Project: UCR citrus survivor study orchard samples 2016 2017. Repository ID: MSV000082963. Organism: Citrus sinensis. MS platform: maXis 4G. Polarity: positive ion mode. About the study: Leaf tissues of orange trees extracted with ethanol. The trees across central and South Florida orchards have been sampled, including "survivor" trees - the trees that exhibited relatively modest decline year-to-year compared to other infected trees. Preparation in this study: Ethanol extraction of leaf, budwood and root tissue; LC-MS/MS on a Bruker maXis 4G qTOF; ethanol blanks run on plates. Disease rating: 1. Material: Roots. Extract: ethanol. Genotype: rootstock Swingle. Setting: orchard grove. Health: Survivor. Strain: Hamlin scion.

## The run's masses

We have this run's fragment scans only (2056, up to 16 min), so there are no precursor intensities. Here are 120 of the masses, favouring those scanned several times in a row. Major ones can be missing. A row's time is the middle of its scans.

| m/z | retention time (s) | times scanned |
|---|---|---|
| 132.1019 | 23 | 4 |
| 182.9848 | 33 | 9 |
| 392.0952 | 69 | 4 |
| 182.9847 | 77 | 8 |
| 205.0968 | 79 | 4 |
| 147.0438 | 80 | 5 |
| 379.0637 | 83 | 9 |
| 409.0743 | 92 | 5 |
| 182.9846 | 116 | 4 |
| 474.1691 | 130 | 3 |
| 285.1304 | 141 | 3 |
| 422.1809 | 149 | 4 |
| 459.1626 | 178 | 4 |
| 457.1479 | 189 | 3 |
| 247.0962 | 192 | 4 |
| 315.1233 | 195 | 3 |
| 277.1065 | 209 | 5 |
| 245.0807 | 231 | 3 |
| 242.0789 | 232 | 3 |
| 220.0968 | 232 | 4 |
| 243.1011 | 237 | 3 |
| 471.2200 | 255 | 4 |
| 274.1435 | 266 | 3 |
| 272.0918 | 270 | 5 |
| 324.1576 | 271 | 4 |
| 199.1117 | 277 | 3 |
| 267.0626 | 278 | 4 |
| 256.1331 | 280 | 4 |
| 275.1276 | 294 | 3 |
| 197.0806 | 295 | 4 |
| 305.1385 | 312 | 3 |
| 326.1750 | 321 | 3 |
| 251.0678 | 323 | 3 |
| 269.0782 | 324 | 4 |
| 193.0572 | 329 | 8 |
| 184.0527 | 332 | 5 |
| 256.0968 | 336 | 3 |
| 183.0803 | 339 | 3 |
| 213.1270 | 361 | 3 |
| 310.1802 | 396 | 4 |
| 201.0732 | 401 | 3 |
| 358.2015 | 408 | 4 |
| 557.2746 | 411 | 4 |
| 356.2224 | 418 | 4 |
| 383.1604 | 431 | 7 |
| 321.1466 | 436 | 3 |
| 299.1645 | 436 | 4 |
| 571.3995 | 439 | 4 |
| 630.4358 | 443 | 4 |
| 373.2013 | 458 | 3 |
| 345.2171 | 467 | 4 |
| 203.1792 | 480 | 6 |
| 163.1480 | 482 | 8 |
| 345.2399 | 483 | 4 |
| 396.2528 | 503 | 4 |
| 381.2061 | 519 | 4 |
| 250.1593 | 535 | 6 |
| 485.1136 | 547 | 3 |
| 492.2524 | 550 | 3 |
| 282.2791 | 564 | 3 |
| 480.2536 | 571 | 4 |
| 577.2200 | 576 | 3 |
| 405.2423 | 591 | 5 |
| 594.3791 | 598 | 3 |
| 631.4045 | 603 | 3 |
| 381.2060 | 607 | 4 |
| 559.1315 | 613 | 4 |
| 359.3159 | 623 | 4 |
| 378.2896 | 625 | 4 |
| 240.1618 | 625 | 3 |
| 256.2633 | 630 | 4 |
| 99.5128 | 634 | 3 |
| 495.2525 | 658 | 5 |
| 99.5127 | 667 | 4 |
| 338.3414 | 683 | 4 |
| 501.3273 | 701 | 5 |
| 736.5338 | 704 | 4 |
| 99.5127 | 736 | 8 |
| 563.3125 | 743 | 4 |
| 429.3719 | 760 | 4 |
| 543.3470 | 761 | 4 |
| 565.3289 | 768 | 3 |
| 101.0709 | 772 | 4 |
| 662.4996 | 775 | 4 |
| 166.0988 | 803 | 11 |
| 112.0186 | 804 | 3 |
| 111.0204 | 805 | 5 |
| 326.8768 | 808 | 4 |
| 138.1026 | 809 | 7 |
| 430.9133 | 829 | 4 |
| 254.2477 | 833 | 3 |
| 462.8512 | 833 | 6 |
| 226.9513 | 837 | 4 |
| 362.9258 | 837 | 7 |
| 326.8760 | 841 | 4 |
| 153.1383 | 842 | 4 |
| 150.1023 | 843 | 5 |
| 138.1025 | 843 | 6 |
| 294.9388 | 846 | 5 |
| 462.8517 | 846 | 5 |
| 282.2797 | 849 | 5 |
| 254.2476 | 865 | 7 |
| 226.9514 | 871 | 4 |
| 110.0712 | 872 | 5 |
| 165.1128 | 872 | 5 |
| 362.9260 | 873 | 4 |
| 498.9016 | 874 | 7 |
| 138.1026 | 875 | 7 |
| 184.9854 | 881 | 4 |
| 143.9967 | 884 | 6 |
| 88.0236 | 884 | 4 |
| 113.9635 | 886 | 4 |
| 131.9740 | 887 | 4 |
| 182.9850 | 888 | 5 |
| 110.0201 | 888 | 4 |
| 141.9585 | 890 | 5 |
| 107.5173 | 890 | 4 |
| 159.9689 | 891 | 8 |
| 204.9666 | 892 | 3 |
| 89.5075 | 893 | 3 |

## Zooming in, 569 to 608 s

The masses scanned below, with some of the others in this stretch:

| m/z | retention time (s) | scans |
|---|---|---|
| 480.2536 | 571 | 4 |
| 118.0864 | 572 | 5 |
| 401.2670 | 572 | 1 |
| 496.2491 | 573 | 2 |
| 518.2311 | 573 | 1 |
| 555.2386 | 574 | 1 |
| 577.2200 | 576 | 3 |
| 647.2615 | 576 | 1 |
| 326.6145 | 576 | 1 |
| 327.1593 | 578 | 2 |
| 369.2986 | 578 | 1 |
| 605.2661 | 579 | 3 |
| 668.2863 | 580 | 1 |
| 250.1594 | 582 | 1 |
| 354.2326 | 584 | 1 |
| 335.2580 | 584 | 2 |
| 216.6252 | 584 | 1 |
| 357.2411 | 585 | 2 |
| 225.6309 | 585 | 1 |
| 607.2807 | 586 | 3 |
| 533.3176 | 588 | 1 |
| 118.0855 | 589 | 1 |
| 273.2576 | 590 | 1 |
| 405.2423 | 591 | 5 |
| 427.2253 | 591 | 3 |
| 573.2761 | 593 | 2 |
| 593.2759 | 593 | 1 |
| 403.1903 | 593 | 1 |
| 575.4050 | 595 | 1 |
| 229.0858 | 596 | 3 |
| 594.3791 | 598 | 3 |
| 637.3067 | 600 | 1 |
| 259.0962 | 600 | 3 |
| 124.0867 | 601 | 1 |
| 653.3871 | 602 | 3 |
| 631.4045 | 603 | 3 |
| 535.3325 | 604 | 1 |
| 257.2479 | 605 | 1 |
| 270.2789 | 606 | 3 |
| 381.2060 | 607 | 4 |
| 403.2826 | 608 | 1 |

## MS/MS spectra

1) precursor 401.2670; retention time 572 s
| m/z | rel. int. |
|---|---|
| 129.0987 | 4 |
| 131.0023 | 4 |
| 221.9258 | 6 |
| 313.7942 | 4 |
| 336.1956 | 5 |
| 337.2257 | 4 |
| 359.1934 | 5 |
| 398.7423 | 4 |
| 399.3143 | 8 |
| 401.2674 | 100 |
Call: Ion formula probably C23H38NaO4+. This ion alone may not settle the call.

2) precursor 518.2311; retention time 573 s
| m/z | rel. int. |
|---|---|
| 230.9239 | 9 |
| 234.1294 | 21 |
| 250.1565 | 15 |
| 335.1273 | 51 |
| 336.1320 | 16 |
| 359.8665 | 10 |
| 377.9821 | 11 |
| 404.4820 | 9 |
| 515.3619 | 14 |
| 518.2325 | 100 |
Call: Ion formula probably C32H33NNaO4+. This ion alone may not settle the call.

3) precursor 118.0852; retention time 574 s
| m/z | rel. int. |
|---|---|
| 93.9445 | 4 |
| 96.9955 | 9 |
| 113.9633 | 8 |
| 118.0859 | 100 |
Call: Composition C5H12NO2+; not identified further. This scan alone may not settle the call.

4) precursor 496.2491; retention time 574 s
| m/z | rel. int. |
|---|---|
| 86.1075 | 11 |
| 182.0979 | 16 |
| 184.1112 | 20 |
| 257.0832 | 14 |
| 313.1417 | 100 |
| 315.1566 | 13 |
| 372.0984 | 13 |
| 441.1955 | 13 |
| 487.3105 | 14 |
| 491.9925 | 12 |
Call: No confident formula. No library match.

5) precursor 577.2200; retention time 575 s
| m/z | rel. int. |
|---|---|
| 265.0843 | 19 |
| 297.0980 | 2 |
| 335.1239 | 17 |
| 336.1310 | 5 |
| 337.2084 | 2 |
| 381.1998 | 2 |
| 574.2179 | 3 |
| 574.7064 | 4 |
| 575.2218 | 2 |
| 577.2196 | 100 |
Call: Ion C34H34NaO7+, likely [M+Na]+ of C34H34O7; structure open. This scan alone may not settle the call. (p = 0.92).
Chance of each structure for C34H34O7 [M+Na]+: 11% C=CC(C)(C)c1c2c3c(c4ccc(=O)oc14)OC(C)(C=Cc1c(OC)ccc4ccc(=O)oc14)CC3CC(C)(C)O2 | 6% C=CC(C)(C)c1c2c3c(c4ccc(=O)oc14)OC(C)(C=Cc1cc4ccc(=O)oc4cc1OC)CC3CC(C)(C)O2 (in silico) | 83% other
Fragment ions: 297.0980: C14H17O7+ | 335.1239: C19H20NaO4+ | 577.2196: precursor

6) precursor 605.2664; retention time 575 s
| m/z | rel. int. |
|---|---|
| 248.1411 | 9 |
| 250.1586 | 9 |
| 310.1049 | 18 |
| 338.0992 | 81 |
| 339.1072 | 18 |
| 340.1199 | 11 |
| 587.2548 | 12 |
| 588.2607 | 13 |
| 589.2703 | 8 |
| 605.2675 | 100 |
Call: Precursor loses H2O to 587.2548. Ranked ion formulas (unconfirmed): C37H37N2O6+, score 0.31; C34H41N2O6S+, score 0.11. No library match.

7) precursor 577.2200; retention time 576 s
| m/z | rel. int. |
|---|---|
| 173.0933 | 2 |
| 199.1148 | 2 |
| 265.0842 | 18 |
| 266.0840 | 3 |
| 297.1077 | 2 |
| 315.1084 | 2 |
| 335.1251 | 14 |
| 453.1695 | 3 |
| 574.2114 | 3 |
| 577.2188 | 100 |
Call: Ion C34H34NaO7+, likely [M+Na]+ of C34H34O7; structure open. (p = 0.92). Likely class: Coumarins and derivatives. This scan alone may not settle the call.
Chance of each structure for C34H34O7 [M+Na]+: 11% C=CC(C)(C)c1c2c3c(c4ccc(=O)oc14)OC(C)(C=Cc1c(OC)ccc4ccc(=O)oc14)CC3CC(C)(C)O2 | 6% C=CC(C)(C)c1c2c3c(c4ccc(=O)oc14)OC(C)(C=Cc1cc4ccc(=O)oc4cc1OC)CC3CC(C)(C)O2 (in silico) | 83% other
Fragment ions: 173.0933: C10H14NaO+ | 297.1077: C16H18NaO4+ | 577.2188: precursor

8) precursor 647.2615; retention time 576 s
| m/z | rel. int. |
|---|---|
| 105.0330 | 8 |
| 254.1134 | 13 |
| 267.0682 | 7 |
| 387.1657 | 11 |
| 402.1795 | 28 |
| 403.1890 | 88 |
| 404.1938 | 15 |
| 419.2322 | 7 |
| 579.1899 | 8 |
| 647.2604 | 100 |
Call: Ion C38H40NaO8+, likely [M+Na]+ of C38H40O8; structure open. (p = 0.91). Likely class: Coumarins and derivatives. This scan alone may not settle the call.
Chance of each structure for C38H40O8 [M+Na]+: 27% C=CC(C)(C)c1cc2c(OC3c4c(ccc5ccc(=O)oc45)OC(C)(C)C3O)c3c(c(C(C)(C)C=C)c2oc1=O)OC(C)(C)C=C3 | 73% other
Fragment ions: 105.0330: C7H5O+ | 647.2604: precursor

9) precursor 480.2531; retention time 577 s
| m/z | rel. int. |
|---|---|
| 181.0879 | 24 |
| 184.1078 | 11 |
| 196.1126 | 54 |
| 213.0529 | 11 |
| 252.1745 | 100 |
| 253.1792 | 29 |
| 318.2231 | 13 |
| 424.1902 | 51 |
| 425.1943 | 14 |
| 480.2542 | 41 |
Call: Precursor loses C4H8 to 424.1902. Ranked ion formulas (unconfirmed): C32H34NO3+, score 0.46. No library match.

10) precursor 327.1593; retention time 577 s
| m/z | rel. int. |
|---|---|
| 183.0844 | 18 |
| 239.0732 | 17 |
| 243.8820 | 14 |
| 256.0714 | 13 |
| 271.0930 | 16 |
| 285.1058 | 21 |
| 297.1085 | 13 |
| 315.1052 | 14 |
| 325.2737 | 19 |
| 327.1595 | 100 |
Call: Ion formula probably C20H23O4+. Some main peaks are unassigned, so the spectrum may be mixed.

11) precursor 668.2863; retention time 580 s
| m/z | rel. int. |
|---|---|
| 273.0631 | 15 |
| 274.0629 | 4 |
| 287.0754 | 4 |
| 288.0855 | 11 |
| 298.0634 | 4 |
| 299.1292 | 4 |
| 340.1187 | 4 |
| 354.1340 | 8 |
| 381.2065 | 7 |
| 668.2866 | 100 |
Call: Ion C39H42NO9+, likely [M+H]+ of C39H41NO9; structure open. (p = 0.83). Likely class: Quinolines and derivatives. This scan alone may not settle the call.
Chance of each structure for C39H41NO9 [M+H]+: 15% C=CC(C)(C)c1cc2c(O)c3c(c(C(C)(C)C=C)c2oc1=O)OC(C)(C)CC3c1c(OC)cc(O)c2c(=O)c3ccc(O)c(OC)c3[nH]c12 | 85% other
Fragment ions: 287.0754: C12H15O8+ | 288.0855: C15H14NO5+ | 340.1187: C19H18NO5+ | 354.1340: C20H20NO5+ | 381.2065: C24H29O4+ | 668.2866: precursor

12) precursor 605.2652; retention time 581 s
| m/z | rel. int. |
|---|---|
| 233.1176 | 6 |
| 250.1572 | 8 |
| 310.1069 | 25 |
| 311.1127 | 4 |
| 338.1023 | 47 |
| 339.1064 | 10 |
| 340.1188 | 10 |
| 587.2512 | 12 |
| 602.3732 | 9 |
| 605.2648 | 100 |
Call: Precursor loses H2O to 587.2512. Ranked ion formulas (unconfirmed): C37H37N2O6+, score 0.25. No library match.

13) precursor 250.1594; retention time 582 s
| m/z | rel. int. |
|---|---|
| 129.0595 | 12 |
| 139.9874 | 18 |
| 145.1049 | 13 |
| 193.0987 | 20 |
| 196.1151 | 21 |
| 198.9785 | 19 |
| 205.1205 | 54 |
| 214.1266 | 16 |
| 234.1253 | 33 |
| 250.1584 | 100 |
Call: Ion formula probably C18H20N+. This scan alone may not settle the call. Some main peaks are unassigned, so the spectrum may be mixed.

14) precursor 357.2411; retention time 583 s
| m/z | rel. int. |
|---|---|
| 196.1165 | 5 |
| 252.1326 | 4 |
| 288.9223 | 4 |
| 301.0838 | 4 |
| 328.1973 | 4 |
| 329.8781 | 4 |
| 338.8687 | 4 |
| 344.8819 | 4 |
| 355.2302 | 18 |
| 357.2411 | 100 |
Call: Composition C21H34NaO3+; not identified further. This ion alone may not settle the call.

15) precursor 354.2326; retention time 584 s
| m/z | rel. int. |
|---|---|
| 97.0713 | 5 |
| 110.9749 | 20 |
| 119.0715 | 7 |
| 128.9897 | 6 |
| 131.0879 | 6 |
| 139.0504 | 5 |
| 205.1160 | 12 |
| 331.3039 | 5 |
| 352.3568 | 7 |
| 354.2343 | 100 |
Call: No confident formula. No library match.

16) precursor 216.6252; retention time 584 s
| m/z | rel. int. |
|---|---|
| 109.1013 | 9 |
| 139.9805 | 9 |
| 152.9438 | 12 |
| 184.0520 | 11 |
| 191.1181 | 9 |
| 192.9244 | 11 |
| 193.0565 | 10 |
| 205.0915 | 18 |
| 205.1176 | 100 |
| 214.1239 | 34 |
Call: No confident formula. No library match.

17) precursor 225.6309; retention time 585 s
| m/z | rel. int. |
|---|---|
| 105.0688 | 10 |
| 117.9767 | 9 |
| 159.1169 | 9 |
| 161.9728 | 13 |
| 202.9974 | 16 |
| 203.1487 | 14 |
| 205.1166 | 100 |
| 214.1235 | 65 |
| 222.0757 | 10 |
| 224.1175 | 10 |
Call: No confident formula. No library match.

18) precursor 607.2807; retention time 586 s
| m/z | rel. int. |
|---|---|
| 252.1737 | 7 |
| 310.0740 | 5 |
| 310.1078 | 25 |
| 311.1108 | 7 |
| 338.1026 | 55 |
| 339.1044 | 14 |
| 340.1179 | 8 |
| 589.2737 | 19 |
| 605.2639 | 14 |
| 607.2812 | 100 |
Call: Ion formula probably C37H39N2O6+. (p = 0.74).
Fragment ions: 252.1737: C18H22N+ | 310.1078: C18H16NO4+ | 338.1026: C19H16NO5+ | 340.1179: C19H18NO5+ | 589.2737: C37H37N2O5+ (H2O lost) | 607.2812: precursor

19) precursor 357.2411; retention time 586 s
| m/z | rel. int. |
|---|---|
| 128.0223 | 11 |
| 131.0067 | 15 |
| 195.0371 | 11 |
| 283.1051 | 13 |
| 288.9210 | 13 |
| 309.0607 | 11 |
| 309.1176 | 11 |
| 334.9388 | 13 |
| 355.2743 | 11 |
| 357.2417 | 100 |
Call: Composition C21H34NaO3+; not identified further. This ion alone may not settle the call. Some main peaks are unassigned, so the spectrum may be mixed.

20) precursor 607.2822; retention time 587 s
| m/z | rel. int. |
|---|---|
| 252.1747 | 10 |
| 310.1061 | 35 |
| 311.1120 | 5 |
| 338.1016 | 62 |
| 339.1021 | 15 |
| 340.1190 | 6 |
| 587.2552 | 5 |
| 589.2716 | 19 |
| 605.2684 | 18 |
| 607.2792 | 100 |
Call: Ion formula probably C37H39N2O6+. (p = 0.74).
Fragment ions: 252.1747: C18H22N+ | 310.1061: C18H16NO4+ | 338.1016: C19H16NO5+ | 340.1190: C19H18NO5+ | 589.2716: C37H37N2O5+ (H2O lost) | 607.2792: precursor

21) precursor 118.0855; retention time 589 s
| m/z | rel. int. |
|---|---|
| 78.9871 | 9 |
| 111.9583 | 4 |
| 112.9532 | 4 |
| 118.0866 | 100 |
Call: Ion formula probably C5H12NO2+.

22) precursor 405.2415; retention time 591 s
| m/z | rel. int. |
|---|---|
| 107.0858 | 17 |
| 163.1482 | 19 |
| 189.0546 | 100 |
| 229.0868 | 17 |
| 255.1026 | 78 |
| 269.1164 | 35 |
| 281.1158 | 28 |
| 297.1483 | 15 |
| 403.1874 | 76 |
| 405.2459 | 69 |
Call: By mass alone: 163.1482 C12H19+, 107.0858 C8H11+. No confident formula. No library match.

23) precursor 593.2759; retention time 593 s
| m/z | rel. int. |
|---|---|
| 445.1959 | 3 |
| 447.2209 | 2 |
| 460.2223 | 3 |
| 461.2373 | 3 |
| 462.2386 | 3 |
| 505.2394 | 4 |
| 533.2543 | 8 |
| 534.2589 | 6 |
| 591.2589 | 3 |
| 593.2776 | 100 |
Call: Ion formula probably C35H37N4O5+. This scan alone may not settle the call. (p = 0.77).
Fragment ions: 445.1959: C28H29O5+ | 447.2209: C29H27N4O+ | 533.2543: C33H33N4O3+ (C2H4O2 lost) | 593.2776: precursor

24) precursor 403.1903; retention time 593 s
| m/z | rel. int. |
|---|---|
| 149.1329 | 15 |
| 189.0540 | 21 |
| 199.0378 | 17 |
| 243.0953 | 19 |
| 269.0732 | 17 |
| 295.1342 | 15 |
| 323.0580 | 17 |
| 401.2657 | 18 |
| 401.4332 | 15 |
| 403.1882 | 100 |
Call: Ion formula probably C24H28NaO4+. This ion alone may not settle the call.

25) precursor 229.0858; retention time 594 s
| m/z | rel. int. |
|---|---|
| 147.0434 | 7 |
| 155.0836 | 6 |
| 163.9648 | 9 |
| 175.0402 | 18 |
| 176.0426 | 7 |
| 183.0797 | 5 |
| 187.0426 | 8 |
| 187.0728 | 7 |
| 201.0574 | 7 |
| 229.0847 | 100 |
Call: Composition C14H13O3+; not identified further.

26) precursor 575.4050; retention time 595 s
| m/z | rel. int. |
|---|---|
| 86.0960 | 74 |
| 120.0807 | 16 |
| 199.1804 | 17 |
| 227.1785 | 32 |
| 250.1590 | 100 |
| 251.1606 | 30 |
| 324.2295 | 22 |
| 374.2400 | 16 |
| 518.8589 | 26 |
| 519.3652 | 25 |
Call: By mass alone: 120.0807 C8H10N+, 86.0960 C5H12N+. Commonly read as 120.0807 (phenylalanine immonium), 86.0960 (leucine or isoleucine immonium), though other structures fit. Ranked ion formulas (unconfirmed): C33H55N2O6+, score 0.09. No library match.

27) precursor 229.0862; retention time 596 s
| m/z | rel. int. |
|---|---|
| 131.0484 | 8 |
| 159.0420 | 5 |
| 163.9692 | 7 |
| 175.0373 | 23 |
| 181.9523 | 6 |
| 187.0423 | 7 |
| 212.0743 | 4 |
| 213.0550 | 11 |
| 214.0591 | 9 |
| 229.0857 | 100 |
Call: Ion C14H13O3+, likely [M+H]+ of C14H12O3; structure open.

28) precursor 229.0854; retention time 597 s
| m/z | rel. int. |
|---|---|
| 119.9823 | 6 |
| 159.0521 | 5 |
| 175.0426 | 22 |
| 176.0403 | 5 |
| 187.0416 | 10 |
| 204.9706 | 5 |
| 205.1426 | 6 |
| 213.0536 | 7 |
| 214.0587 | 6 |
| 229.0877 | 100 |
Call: Ion formula probably C14H13O3+.

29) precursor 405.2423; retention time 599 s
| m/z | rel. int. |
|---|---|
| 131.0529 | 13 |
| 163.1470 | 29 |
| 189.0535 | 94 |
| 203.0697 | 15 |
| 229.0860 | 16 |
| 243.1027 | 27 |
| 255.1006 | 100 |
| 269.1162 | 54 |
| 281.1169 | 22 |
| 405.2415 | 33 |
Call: Ranked ion formulas (unconfirmed): C19H37N2O5S+, score 0.16. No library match.

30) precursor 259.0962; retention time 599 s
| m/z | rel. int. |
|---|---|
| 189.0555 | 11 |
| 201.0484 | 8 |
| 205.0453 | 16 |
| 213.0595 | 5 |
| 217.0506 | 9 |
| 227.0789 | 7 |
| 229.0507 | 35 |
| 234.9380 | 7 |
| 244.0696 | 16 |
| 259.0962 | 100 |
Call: Composition C15H15O4+; not identified further.

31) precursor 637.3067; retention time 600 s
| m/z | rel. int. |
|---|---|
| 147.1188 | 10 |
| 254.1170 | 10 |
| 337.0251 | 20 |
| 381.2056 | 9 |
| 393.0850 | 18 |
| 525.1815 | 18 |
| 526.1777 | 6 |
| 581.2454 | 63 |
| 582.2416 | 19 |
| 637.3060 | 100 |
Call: Ion formula probably C23H46N6NaO13+. This scan alone may not settle the call. (p = 0.69).
Chance of each structure for C23H46N6O13 [M+Na]+: 16% Neomycin, NCC1OC(OC2C(CO)OC(OC3C(O)C(N)CC(N)C3OC3OC(CN)C(O)C(O)C3N)C2O)C(N)C(O)C1O | 84% other
Fragment ions: 254.1170: C16H16NO2+ | 637.3060: precursor

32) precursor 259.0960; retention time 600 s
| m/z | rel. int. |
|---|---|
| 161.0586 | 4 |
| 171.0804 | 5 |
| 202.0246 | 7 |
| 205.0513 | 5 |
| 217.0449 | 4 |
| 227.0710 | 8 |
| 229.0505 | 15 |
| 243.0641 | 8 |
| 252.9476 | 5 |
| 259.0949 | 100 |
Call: Composition C15H15O4+; not identified further.

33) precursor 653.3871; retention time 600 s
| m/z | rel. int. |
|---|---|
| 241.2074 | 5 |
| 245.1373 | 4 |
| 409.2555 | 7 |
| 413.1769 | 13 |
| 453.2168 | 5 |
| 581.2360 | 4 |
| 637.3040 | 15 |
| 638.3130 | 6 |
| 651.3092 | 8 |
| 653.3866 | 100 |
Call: Composition C33H58NaO11+; not identified further. This scan alone may not settle the call.

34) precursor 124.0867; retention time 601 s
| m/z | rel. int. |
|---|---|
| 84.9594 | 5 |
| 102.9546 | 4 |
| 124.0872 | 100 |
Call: Ion formula probably C6H10N3+. This scan alone may not settle the call.

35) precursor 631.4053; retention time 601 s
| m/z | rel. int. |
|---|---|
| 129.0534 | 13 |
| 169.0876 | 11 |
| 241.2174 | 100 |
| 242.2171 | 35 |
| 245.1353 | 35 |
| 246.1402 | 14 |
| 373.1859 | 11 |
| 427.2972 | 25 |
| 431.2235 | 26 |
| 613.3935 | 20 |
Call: Ion C33H59O11+, likely [M+H]+ of C33H58O11; structure open. This ion alone may not settle the call. (p = 0.85).
Fragment ions: 129.0534: C6H9O3+ | 241.2174: C15H29O2+ | 373.1859: C18H29O8+ | 431.2235: C21H35O9+ | 613.3935: C33H57O10+ (H2O lost)

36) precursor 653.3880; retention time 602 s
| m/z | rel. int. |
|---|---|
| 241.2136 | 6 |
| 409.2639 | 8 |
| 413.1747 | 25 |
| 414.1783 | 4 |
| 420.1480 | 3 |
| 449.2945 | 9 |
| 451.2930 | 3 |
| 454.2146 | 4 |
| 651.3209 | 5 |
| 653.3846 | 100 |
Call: Comes out with scan 35, and together they fit one molecule, C33H58O11, as [M+H]+ there and [M+Na]+ here. That would make the ion C33H58NaO11+.
Fragment ions: 241.2136: C15H29O2+ | 413.1747: C18H30NaO9+ | 451.2930: C22H43O9+ | 653.3846: precursor

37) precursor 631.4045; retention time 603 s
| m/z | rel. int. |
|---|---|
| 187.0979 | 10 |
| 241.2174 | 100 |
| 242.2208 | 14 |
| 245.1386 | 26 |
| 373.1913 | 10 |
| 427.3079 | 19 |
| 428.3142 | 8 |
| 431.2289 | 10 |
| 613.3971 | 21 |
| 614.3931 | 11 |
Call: Ion C33H59O11+, likely [M+H]+ of C33H58O11; structure open. This ion alone may not settle the call. (p = 0.85).
Fragment ions: 241.2174: C15H29O2+ | 245.1386: C12H21O5+ | 427.3079: C24H43O6+ | 431.2289: C21H35O9+ | 613.3971: C33H57O10+ (H2O lost)

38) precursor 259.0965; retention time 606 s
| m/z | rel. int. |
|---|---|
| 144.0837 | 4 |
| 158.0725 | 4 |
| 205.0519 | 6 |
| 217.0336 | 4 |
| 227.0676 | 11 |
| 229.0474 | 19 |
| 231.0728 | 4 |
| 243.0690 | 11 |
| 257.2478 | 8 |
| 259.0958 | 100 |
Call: Composition C15H15O4+; not identified further.

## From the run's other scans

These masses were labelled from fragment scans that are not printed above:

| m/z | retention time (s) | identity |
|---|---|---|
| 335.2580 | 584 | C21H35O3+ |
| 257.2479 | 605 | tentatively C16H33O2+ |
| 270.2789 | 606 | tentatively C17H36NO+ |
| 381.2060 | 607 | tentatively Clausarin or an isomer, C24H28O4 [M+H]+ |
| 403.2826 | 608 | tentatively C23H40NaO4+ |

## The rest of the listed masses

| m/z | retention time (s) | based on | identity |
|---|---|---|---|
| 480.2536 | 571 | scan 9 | no label |
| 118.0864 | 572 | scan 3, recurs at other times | probably C5H12NO2+ (perhaps background, or a peak's tail) |
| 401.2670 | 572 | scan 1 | tentatively C23H38NaO4+ |
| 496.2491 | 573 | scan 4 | no label |
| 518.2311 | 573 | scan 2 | tentatively C32H33NNaO4+ |
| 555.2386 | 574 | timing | probably [M+H]+ of the molecule that gives 577.2200 (C34H34O7) |
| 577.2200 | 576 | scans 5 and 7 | probably C34H34O7 [M+Na]+ |
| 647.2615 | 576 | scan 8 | probably C38H40O8 [M+Na]+ |
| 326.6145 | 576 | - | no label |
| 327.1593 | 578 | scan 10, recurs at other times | tentatively C20H23O4+ (the spectrum may be mixed) (perhaps background, or a peak's tail) |
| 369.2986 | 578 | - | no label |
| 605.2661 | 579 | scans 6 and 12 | no label |
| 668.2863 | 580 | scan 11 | probably C39H41NO9 [M+H]+ |
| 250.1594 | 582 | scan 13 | tentatively C18H20N+ (the spectrum may be mixed) |
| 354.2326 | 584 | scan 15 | no label |
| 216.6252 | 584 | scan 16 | no label |
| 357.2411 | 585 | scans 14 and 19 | probably C21H34NaO3+ |
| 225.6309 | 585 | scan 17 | no label |
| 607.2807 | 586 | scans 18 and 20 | tentatively C37H39N2O6+ |
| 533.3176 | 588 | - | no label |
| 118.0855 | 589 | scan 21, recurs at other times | tentatively C5H12NO2+ (perhaps background, or a peak's tail) |
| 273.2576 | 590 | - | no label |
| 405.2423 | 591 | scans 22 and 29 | no label |
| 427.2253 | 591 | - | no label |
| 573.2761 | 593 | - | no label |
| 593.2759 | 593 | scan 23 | tentatively C35H37N4O5+ |
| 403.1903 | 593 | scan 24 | tentatively C24H28NaO4+ |
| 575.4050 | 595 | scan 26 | no label |
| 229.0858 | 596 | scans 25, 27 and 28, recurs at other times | probably C14H12O3 [M+H]+ (perhaps background, or a peak's tail) |
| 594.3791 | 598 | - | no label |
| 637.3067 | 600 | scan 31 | tentatively C23H46N6NaO13+ |
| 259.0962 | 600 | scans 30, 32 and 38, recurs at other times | probably C15H15O4+ (perhaps background, or a peak's tail) |
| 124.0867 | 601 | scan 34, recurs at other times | tentatively C6H10N3+ (perhaps background, or a peak's tail) |
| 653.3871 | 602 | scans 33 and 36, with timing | probably [M+Na]+ of the molecule that gives 631.4045 (C33H58O11) |
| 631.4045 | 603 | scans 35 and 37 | probably C33H58O11 [M+H]+ |
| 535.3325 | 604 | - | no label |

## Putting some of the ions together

- At 576 s, 2 masses probably come from one molecule, C34H34O7: 577.2200 [M+Na]+ and 555.2386 [M+H]+.
- At 603 s, 2 masses probably come from one molecule, C33H58O11: 631.4045 [M+H]+ and 653.3871 [M+Na]+.